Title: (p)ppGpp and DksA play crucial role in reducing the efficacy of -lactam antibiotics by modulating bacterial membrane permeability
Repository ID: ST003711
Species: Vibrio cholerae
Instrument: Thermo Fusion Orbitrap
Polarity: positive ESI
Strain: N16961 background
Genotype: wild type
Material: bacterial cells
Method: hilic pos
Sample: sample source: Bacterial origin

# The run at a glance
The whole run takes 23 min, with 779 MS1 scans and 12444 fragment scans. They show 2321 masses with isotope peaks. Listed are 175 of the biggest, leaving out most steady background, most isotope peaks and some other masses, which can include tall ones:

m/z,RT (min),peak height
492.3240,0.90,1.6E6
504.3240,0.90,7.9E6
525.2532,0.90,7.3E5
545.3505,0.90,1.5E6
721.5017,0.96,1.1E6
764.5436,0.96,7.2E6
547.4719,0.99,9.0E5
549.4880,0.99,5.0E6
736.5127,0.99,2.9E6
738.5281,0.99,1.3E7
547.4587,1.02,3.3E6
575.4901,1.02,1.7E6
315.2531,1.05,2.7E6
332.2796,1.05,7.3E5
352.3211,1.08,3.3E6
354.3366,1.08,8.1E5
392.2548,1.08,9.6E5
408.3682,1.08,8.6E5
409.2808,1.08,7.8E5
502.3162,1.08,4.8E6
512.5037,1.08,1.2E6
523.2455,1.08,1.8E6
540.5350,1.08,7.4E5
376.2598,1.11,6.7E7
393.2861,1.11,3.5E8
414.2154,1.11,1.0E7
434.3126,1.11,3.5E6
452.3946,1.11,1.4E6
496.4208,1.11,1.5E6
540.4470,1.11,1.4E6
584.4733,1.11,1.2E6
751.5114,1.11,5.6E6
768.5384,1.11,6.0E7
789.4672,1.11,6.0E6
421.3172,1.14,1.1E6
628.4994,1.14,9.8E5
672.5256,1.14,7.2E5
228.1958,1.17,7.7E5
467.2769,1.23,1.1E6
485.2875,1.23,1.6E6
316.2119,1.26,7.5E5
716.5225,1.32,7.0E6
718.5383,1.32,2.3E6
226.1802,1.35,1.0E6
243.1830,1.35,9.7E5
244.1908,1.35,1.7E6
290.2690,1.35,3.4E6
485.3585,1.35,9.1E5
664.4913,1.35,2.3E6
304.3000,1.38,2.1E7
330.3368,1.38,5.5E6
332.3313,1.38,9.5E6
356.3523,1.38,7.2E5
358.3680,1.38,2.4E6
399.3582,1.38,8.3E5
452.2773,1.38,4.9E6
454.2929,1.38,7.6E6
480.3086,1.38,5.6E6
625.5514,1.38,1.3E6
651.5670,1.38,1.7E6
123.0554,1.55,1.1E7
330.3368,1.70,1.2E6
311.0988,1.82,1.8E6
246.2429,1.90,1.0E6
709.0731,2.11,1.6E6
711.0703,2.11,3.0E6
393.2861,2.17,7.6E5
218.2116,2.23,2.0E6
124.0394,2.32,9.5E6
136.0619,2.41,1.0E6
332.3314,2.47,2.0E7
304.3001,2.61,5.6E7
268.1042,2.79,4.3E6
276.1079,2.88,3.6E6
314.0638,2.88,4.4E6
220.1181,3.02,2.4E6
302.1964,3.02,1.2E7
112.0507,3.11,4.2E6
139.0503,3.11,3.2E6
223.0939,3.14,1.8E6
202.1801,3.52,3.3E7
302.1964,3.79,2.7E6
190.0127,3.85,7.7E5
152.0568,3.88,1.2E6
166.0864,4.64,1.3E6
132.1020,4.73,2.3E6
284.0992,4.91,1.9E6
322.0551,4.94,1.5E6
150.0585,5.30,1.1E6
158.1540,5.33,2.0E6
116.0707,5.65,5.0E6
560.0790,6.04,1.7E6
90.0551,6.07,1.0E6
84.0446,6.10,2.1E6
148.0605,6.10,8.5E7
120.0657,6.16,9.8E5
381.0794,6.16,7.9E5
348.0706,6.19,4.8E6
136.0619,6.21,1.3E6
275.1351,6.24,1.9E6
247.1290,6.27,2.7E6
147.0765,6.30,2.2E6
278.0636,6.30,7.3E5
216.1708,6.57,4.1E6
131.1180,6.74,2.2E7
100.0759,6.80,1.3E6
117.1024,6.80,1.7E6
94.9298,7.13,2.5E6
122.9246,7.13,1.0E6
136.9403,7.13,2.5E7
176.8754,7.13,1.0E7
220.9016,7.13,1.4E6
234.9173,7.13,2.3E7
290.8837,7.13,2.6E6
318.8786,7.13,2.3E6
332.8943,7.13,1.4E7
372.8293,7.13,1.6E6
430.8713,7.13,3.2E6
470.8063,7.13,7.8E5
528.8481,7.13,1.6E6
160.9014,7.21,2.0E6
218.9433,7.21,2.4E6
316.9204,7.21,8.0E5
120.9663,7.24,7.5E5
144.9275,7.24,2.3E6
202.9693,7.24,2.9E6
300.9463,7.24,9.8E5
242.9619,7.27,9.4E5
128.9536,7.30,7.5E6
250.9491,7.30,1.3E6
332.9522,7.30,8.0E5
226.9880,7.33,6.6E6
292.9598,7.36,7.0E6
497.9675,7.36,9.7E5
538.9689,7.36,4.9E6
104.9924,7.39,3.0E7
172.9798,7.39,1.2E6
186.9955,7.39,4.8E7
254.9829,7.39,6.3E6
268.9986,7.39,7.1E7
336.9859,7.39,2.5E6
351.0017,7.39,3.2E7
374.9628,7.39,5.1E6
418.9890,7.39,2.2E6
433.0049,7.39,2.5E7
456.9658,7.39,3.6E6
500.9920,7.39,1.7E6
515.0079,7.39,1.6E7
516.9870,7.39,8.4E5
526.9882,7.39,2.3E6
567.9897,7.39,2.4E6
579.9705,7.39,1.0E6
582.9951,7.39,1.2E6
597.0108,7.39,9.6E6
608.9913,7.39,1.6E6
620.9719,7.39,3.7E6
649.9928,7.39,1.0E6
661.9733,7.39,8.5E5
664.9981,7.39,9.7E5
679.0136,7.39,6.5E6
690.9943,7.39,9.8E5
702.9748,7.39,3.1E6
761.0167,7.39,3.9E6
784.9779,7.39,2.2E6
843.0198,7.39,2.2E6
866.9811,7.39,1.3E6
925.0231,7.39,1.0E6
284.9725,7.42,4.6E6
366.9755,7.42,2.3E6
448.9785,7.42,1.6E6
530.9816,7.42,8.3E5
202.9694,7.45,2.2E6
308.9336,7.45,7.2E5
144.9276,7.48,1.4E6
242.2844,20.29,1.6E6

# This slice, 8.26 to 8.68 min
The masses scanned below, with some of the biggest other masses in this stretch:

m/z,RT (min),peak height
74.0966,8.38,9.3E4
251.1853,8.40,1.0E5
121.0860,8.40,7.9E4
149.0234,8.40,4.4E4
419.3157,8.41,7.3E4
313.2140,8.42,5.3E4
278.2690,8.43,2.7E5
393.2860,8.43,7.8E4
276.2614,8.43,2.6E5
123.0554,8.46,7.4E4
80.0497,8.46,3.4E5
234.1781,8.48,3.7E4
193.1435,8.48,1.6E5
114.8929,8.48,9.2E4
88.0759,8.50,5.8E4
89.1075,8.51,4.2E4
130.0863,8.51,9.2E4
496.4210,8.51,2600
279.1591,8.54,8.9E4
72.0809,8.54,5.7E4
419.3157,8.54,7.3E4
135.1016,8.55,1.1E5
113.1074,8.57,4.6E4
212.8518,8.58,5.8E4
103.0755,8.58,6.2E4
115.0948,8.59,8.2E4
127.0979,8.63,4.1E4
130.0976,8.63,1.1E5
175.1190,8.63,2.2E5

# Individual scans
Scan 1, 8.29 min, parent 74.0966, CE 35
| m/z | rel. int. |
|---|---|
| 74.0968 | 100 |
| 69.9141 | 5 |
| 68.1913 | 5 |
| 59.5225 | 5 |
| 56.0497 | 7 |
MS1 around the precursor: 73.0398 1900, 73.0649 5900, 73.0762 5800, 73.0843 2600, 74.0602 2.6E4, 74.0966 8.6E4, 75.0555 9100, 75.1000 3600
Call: Best ion formula, uncertain: C4H12N+. This scan alone may not settle the call.

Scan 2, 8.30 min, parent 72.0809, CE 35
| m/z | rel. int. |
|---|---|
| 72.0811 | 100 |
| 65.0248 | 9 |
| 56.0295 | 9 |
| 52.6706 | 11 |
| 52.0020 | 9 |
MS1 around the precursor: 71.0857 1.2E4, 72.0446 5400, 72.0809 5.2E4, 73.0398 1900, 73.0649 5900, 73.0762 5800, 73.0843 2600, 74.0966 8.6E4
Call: Best ion formula, uncertain: C4H10N+.

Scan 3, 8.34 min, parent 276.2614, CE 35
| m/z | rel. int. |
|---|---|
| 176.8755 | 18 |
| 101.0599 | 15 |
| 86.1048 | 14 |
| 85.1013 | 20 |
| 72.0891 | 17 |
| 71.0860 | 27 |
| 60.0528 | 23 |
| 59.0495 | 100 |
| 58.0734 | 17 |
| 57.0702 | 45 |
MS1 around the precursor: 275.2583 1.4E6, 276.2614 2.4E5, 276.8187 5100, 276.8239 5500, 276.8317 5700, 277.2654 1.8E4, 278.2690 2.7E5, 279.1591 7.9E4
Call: Ion C16H35O3+, likely [M+H]+ of C16H34O3; structure open. The selected precursor is its M+1 isotope peak.

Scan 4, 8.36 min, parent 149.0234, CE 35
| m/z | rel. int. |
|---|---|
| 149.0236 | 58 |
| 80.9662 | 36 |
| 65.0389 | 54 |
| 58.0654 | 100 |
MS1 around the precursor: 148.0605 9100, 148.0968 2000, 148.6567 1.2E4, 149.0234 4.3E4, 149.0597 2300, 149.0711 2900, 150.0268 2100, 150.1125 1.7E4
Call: Best ion formula, uncertain: C8H5O3+. Much of the strong signal is not assigned to this ion.

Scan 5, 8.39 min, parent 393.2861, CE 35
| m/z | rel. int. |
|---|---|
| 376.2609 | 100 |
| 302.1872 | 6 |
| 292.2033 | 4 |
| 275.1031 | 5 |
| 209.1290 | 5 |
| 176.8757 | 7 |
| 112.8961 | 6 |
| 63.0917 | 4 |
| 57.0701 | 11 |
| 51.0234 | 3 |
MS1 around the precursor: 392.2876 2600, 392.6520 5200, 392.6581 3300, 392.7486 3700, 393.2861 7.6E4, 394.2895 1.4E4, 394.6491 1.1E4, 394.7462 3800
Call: [M+NH4]+ of C21H33N3O3; a weak lead is CC(C)(C)C(=O)Nc1cc(NC(=O)C(C)(C)C)cc(NC(=O)C(C)(C)C)c1 or something close to it. Class: Benzene and substituted derivatives.
Structure candidates for C21H33N3O3 [M+NH4]+, most likely first:
CC(C)(C)C(=O)Nc1cc(NC(=O)C(C)(C)C)cc(NC(=O)C(C)(C)C)c1: 0.43
not listed: 0.57
Annotated peaks:
376.2609: C21H34N3O3+ (NH3 lost)
292.2033: C16H26N3O2+
209.1290: C11H17N2O2+
57.0701: C4H9+

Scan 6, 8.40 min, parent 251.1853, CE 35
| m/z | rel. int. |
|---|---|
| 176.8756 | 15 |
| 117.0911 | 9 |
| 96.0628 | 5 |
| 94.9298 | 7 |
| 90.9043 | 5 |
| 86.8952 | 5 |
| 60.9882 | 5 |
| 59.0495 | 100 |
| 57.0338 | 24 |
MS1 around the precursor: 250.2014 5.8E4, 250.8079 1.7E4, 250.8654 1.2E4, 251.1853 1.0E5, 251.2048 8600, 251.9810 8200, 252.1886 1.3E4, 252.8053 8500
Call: Tentatively Tetrapropylene glycol, CC(O)COC(C)COC(C)COC(C)CO (C12H26O5, [M+H]+).
Structure candidates for C12H26O5 [M+H]+, most likely first:
Tetrapropylene glycol, CC(O)COC(C)COC(C)COC(C)CO: 0.53
CC(O)COC(C)COCC(C)OCC(C)O: 0.06
1-[2-[2-(2-hydroxypropoxy)propoxy]propoxy]propan-2-ol, CC(O)COCC(C)OCC(C)OCC(C)O: 0.05
CC(O)COCC(C)OC(C)COCC(C)O: 0.05
3-[3-[3-(3-hydroxypropoxy)propoxy]propoxy]propan-1-ol, OCCCOCCCOCCCOCCCO: 0.05
not listed: 0.26
Annotated peaks:
117.0911: C6H13O2+
59.0495: C3H7O+
57.0338: C3H5O+

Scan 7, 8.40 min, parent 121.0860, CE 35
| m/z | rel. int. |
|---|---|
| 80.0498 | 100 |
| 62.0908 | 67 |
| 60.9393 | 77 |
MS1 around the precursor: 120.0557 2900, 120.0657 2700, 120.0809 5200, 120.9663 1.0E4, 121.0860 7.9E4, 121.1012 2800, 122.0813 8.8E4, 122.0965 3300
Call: Best ion formula, uncertain: C5H13O3+. Much of the strong signal is not assigned to this ion.

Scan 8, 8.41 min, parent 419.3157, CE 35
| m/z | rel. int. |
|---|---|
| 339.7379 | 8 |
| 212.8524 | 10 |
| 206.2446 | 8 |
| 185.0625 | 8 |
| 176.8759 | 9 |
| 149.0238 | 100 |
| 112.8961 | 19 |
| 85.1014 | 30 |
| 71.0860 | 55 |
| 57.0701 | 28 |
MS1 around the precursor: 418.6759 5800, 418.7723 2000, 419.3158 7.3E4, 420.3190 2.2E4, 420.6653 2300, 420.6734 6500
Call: Formula candidates: C26H43O4+ 0.83. The first would be C26H42O4 as [M+H]+. Under C26H43O4+: assigned ions: 149.0238 C8H5O3+, 85.1014 C6H13+, 71.0860 C5H11+, 57.0701 C4H9+. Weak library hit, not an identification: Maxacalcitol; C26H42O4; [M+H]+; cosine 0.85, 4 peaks.

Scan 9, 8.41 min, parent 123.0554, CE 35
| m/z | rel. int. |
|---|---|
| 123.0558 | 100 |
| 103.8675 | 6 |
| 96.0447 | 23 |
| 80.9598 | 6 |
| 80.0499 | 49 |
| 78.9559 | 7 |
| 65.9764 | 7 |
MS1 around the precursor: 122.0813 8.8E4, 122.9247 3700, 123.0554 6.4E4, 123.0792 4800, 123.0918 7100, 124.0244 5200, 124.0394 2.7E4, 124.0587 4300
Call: Tentatively Nicotinamide, NC(=O)c1cccnc1 (C6H6N2O, [M+H]+).
Structure candidates for C6H6N2O [M+H]+, most likely first:
Nicotinamide, NC(=O)c1cccnc1: 0.61
Isonicotinamide, NC(=O)c1ccncc1: 0.33
not listed: 0.06
Annotated peaks:
123.0558: C6H7N2O+ (precursor)
96.0447: C5H6NO+ (HCN lost)
80.0499: C5H6N+ (HNCO lost)

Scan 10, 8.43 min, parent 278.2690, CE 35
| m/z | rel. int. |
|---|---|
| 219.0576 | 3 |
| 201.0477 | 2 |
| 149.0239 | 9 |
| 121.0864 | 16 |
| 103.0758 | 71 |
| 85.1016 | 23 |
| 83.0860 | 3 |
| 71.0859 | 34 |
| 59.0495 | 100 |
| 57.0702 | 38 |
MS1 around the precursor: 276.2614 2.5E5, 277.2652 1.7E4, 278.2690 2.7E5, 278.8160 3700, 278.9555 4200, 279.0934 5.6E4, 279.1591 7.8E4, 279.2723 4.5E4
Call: [M+NH4]+ of C15H32O3; a weak lead is 1-[2-(2-methoxyethoxy)ethoxy]decane, CCCCCCCCCCOCCOCCOC or something close to it.
Annotated peaks:
121.0864: C5H13O3+
103.0758: C5H11O2+
85.1016: C6H13+
71.0859: C5H11+
59.0495: C3H7O+
57.0702: C4H9+

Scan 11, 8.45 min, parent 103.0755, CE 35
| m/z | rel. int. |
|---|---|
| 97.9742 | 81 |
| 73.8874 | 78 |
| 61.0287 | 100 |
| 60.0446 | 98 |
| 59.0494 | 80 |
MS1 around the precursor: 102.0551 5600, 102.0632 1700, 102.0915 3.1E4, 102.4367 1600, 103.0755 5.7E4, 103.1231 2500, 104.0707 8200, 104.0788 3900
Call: Ion C5H11O2+, likely [M+H]+ of C5H10O2; structure open.

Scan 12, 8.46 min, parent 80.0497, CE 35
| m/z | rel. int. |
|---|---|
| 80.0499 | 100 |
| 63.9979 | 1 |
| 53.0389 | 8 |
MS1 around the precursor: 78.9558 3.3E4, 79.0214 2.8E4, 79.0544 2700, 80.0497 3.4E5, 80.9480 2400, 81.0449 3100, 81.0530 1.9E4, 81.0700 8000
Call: Ion formula C5H6N+; adduct and structure open. Possibly formed in the source.
Annotated peaks:
80.0499: C5H6N+ (precursor)
53.0389: C4H5+ (HCN lost)

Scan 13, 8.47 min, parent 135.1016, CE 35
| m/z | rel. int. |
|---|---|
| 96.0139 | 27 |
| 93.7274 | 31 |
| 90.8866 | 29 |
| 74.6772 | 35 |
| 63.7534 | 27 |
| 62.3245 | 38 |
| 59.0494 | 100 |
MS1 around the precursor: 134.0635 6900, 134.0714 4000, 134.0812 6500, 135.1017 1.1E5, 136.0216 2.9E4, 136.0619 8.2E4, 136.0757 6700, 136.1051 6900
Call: Ion C6H15O3+, likely [M+H]+ of C6H14O3; structure open. Much of the strong signal is not assigned to this ion.

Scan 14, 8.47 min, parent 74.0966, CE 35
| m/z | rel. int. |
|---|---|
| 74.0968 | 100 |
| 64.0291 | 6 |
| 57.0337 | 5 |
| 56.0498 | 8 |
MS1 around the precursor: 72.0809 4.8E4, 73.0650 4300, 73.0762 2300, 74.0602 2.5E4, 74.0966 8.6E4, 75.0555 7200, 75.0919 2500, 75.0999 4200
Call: Ion formula C4H12N+; adduct and structure open.

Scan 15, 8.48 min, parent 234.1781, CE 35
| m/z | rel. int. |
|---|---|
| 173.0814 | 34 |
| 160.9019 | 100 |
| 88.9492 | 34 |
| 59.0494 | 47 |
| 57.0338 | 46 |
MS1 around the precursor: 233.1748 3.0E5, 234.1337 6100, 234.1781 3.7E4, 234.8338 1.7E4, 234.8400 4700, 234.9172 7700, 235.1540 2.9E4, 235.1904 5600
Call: Ion formula C12H25O4+; adduct and structure open. The selected precursor is its M+1 isotope peak. The spectrum may be mixed.

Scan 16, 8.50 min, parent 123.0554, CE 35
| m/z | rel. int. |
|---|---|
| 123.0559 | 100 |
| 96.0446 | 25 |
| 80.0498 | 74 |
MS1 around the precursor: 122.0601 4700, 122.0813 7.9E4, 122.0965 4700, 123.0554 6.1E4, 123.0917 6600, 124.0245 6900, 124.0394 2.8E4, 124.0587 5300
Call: [M+H]+ of C6H6N2O; a weak lead is Nicotinamide, NC(=O)c1cccnc1 or something close to it. Class: Pyridines and derivatives.
Structure candidates for C6H6N2O [M+H]+, most likely first:
Nicotinamide, NC(=O)c1cccnc1: 0.44
Isonicotinamide, NC(=O)c1ccncc1: 0.08
not listed: 0.48
Annotated peaks:
123.0559: C6H7N2O+ (precursor)
96.0446: C5H6NO+ (HCN lost)
80.0498: C5H6N+ (HNCO lost)

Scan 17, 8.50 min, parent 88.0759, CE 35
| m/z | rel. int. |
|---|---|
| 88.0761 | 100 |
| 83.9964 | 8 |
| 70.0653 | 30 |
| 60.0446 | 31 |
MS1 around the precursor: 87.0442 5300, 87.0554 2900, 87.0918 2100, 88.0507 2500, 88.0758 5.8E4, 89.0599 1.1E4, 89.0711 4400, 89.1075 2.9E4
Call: Ion C4H10NO+, likely [M+H]+ of C4H9NO; structure open.
Annotated peaks:
88.0761: C4H10NO+ (precursor)
70.0653: C4H8N+ (H2O lost)
60.0446: C2H6NO+ (C2H4 lost)

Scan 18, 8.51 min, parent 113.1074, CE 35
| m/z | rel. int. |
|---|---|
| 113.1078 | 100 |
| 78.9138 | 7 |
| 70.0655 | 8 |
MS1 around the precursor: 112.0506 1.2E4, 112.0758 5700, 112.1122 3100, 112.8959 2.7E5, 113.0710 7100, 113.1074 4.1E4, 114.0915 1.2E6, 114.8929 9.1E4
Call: Ion formula C6H13N2+; adduct and structure open. This scan alone may not settle the call. The spectrum may be mixed.
Structure candidates for C6H12N2 [M+H]+, most likely first:
5-ethyl-2-methyl-2,5-dihydro-1H-imidazole, CCC1C=NC(C)N1: 0.07
2-methyl-4-methylidene-1,3-diazinane, C=C1CCNC(C)N1: 0.03
not listed: 0.90
Annotated peaks:
113.1078: C6H13N2+ (precursor)
70.0655: C4H8N+ (C2H5N lost)

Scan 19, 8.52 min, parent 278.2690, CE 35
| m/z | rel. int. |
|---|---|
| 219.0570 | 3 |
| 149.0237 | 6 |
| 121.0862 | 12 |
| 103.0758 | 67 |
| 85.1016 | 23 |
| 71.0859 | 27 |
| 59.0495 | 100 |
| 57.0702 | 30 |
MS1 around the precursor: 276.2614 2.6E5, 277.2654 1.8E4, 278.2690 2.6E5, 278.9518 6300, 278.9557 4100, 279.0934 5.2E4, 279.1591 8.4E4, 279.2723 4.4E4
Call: [M+NH4]+ of C15H32O3; a weak lead is 1-[2-(2-methoxyethoxy)ethoxy]decane, CCCCCCCCCCOCCOCCOC or something close to it. Class: Organooxygen compounds.
Annotated peaks:
121.0862: C5H13O3+
103.0758: C5H11O2+
85.1016: C6H13+
71.0859: C5H11+
59.0495: C3H7O+
57.0702: C4H9+

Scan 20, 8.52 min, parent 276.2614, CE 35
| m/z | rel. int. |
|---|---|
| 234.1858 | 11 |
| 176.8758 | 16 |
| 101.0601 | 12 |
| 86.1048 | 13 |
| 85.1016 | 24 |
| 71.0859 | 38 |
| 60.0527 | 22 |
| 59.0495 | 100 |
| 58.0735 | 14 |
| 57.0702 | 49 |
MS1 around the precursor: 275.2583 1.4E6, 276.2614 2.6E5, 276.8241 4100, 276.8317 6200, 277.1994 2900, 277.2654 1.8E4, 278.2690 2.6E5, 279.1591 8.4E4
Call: Ion C16H35O3+, likely [M+H]+ of C16H34O3; structure open. The selected precursor is its M+1 isotope peak.

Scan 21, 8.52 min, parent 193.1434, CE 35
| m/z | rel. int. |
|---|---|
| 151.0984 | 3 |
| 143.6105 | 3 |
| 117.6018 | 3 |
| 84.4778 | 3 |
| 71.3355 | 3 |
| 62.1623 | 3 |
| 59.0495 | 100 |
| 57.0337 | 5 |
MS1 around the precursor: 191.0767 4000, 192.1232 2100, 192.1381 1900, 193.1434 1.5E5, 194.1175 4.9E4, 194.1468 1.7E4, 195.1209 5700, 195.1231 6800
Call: Ion formula C9H21O4+; adduct and structure open.
Annotated peaks:
59.0495: C3H7O+
57.0337: C3H5O+

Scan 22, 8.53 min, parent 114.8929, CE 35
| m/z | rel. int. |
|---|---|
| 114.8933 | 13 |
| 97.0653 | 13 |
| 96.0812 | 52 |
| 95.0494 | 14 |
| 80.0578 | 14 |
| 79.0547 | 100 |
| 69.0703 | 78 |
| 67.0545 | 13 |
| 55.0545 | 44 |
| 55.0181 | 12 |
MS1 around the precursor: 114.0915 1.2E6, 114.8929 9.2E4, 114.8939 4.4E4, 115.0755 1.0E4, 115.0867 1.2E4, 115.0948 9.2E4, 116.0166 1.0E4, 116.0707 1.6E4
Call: Unassigned. The spectrum may be mixed.

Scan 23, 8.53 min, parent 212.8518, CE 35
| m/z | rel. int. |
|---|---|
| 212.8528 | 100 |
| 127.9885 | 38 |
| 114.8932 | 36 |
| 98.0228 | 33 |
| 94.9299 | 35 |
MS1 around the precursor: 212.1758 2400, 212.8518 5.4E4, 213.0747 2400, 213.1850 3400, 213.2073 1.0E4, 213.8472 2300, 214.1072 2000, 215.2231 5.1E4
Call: Likely inorganic or metal-containing ion.

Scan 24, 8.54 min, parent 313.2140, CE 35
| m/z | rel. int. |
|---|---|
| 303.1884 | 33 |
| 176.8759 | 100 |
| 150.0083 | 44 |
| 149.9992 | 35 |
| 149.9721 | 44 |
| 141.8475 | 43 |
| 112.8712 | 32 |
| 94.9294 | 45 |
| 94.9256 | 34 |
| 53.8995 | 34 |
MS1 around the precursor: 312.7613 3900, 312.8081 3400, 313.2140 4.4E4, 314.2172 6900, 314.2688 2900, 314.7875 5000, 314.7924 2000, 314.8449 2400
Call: Ion formula C16H34KO3+; adduct and structure open. Another ion of the same compound would help confirm this. Much of the strong signal is not assigned to this ion.

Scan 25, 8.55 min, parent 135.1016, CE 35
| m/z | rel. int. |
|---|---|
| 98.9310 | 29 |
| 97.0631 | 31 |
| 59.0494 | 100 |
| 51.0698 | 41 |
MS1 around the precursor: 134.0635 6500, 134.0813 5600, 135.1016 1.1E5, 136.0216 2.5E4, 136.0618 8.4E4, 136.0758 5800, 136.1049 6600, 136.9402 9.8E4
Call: Ion C6H15O3+, likely [M+H]+ of C6H14O3; structure open. Much of the strong signal is not assigned to this ion.

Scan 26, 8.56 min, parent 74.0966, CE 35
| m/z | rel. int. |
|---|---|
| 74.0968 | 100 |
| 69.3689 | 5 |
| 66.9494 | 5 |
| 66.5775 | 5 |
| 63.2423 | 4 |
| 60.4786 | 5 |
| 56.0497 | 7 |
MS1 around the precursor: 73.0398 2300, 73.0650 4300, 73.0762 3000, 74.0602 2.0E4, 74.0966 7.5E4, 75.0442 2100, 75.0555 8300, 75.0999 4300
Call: Ion formula C4H12N+; adduct and structure open. This scan alone may not settle the call.

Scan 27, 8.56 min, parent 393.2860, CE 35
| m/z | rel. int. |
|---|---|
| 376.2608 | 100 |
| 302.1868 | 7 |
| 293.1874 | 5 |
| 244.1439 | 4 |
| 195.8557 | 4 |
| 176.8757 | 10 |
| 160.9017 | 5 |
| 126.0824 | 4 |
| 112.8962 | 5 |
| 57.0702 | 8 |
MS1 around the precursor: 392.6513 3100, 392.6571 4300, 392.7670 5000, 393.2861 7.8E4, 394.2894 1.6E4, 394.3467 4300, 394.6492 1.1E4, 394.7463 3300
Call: Best ion formula, uncertain: C21H37N4O3+. This scan alone may not settle the call.
Annotated peaks:
376.2608: C21H34N3O3+ (NH3 lost)
293.1874: C16H25N2O3+
57.0702: C4H9+

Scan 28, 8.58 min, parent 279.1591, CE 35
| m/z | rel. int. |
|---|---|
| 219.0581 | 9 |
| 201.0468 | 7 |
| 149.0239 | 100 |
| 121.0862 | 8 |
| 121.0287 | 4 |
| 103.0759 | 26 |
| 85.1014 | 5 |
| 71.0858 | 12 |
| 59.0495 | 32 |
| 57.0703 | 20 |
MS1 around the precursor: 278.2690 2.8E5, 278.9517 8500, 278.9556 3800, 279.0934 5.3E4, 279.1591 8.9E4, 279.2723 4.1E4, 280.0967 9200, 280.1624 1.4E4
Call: Ion C16H23O4+, likely [M+H]+ of C16H22O4; structure open. Class: Benzene and substituted derivatives. The spectrum may be mixed.
Annotated peaks:
149.0239: C8H5O3+
121.0862: C5H13O3+
103.0759: C5H11O2+
85.1014: C6H13+
71.0858: C5H11+
59.0495: C3H7O+
57.0703: C4H9+

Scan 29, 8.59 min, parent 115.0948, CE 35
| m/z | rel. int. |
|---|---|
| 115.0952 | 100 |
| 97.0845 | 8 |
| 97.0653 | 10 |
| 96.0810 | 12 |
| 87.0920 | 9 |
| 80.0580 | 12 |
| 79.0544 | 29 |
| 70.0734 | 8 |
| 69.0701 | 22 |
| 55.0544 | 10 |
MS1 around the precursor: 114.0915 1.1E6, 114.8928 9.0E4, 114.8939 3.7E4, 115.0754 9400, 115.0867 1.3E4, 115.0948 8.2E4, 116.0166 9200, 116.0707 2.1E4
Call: Tentatively Caprolactam, OC1=NCCCCC1 (C6H11NO, [M+H]+). The selected precursor is its M+1 isotope peak. The spectrum may be mixed.

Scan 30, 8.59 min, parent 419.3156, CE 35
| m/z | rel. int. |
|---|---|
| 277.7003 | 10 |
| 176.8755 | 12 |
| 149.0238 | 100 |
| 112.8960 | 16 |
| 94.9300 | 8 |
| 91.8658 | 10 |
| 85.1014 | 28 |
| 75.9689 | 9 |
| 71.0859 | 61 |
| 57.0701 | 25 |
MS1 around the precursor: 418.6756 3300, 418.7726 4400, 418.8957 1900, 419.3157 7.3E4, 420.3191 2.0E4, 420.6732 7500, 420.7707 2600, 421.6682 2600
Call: Ion C26H43O4+, likely [M+H]+ of C26H42O4; structure open. Class: Benzene and substituted derivatives. This scan alone may not settle the call.
Annotated peaks:
149.0238: C8H5O3+
85.1014: C6H13+
71.0859: C5H11+
57.0701: C4H9+

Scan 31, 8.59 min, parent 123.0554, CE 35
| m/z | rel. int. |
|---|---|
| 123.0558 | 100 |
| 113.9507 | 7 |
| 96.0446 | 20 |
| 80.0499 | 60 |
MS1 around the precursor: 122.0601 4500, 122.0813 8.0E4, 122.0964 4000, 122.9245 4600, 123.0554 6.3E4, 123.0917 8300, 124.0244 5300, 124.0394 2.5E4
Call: Ion C6H7N2O+, likely [M+H]+ of C6H6N2O; structure open.
Structure candidates for C6H6N2O [M+H]+, most likely first:
Nicotinamide, NC(=O)c1cccnc1: 0.48
Isonicotinamide, NC(=O)c1ccncc1: 0.23
not listed: 0.29
Annotated peaks:
123.0558: C6H7N2O+ (precursor)
96.0446: C5H6NO+ (HCN lost)
80.0499: C5H6N+ (HNCO lost)

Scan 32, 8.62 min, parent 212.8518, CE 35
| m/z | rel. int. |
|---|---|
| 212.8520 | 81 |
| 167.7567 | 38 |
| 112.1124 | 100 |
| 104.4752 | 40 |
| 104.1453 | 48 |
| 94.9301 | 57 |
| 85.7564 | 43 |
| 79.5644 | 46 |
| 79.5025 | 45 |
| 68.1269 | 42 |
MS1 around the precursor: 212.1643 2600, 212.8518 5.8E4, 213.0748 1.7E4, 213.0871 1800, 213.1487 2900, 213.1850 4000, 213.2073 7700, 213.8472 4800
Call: Likely inorganic or metal-containing ion. This scan alone may not settle the call.

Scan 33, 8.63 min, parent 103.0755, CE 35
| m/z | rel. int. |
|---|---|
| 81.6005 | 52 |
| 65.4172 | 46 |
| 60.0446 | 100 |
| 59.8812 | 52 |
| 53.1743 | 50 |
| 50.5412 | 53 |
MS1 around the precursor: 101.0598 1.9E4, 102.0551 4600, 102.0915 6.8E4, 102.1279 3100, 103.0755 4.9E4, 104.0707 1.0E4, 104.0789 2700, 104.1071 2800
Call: Ion formula C5H11O2+; adduct and structure open. This scan alone may not settle the call. Much of the strong signal is not assigned to this ion.

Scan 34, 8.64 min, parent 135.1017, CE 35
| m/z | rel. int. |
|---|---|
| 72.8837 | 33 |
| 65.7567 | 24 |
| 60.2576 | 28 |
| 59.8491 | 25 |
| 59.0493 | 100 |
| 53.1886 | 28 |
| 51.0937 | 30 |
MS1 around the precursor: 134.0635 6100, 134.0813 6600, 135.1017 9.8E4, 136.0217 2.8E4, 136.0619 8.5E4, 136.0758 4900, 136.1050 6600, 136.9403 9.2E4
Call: Ion formula C6H15O3+; adduct and structure open. This scan alone may not settle the call. Much of the strong signal is not assigned to this ion.

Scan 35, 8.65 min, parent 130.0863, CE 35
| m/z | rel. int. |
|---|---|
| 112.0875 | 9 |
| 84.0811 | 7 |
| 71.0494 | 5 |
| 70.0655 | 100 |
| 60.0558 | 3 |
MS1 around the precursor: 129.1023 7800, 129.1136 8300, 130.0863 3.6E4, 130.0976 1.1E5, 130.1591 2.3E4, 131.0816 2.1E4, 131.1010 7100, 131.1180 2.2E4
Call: Ion C6H12NO2+, likely [M+H]+ of C6H11NO2; structure open. The spectrum may be mixed.
Annotated peaks:
84.0811: C5H10N+ (CH2O2 lost)
71.0494: C4H7O+ (C2H5NO lost)
70.0655: C4H8N+ (C2H4O2 lost)

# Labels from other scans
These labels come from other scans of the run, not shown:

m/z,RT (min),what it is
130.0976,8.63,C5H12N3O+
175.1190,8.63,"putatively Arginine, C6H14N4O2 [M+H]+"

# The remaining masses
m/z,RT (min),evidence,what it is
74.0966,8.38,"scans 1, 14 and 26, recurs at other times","tentatively C4H12N+ (perhaps background, or a peak's tail)"
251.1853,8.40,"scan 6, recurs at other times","tentatively Tetrapropylene glycol, C12H26O5 [M+H]+, usually a lab contaminant (perhaps background, or a peak's tail)"
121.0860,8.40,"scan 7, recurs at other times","tentatively C5H13O3+ (the spectrum may be mixed) (perhaps background, or a peak's tail)"
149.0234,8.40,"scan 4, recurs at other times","tentatively C8H5O3+ (the spectrum may be mixed) (perhaps background, or a peak's tail)"
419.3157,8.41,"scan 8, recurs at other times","unassigned (perhaps background, or a peak's tail)"
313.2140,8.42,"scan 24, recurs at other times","probably C16H34KO3+ (the spectrum may be mixed) (perhaps background, or a peak's tail)"
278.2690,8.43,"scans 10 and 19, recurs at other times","tentatively 1-[2-(2-methoxyethoxy)ethoxy]decane or an isomer, C15H32O3 [M+NH4]+, usually a lab contaminant (perhaps background, or a peak's tail)"
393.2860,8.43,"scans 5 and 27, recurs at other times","tentatively CC(C)(C)C(=O)Nc1cc(NC(=O)C(C)(C)C)cc(NC(=O)C(C)(C)C)c1 or an isomer, C21H33N3O3 [M+NH4]+, usually a lab contaminant (perhaps background, or a peak's tail)"
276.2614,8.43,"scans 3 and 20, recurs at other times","perhaps an isotope peak of C16H35O3+ (perhaps background, or a peak's tail)"
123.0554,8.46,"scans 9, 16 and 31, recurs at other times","tentatively Nicotinamide, C6H6N2O [M+H]+ (perhaps background, or a peak's tail)"
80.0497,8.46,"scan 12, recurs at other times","C5H6N+ (perhaps background, or a peak's tail)"
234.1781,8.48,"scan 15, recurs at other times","perhaps an isotope peak of C12H25O4+ (perhaps background, or a peak's tail)"
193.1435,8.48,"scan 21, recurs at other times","C9H21O4+ (perhaps background, or a peak's tail)"
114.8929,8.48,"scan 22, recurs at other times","unassigned (perhaps background, or a peak's tail)"
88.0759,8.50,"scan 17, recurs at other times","probably C4H9NO [M+H]+ (perhaps background, or a peak's tail)"
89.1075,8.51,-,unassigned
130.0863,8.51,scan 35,probably C6H11NO2 [M+H]+ (the spectrum may be mixed)
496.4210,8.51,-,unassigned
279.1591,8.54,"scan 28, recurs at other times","probably C16H22O4 [M+H]+ (the spectrum may be mixed) (perhaps background, or a peak's tail)"
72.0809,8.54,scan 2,tentatively C4H10N+
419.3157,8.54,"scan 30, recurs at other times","probably C26H42O4 [M+H]+ (perhaps background, or a peak's tail)"
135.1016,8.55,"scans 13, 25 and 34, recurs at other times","probably C6H14O3 [M+H]+ (the spectrum may be mixed) (perhaps background, or a peak's tail)"
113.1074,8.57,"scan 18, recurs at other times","probably C6H13N2+ (the spectrum may be mixed) (perhaps background, or a peak's tail)"
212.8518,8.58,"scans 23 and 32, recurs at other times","probably an inorganic or metal-containing ion (perhaps background, or a peak's tail)"
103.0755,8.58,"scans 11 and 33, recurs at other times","probably C5H10O2 [M+H]+ (perhaps background, or a peak's tail)"
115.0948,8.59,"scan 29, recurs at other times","perhaps an isotope peak of C6H12NO+ (perhaps background, or a peak's tail)"
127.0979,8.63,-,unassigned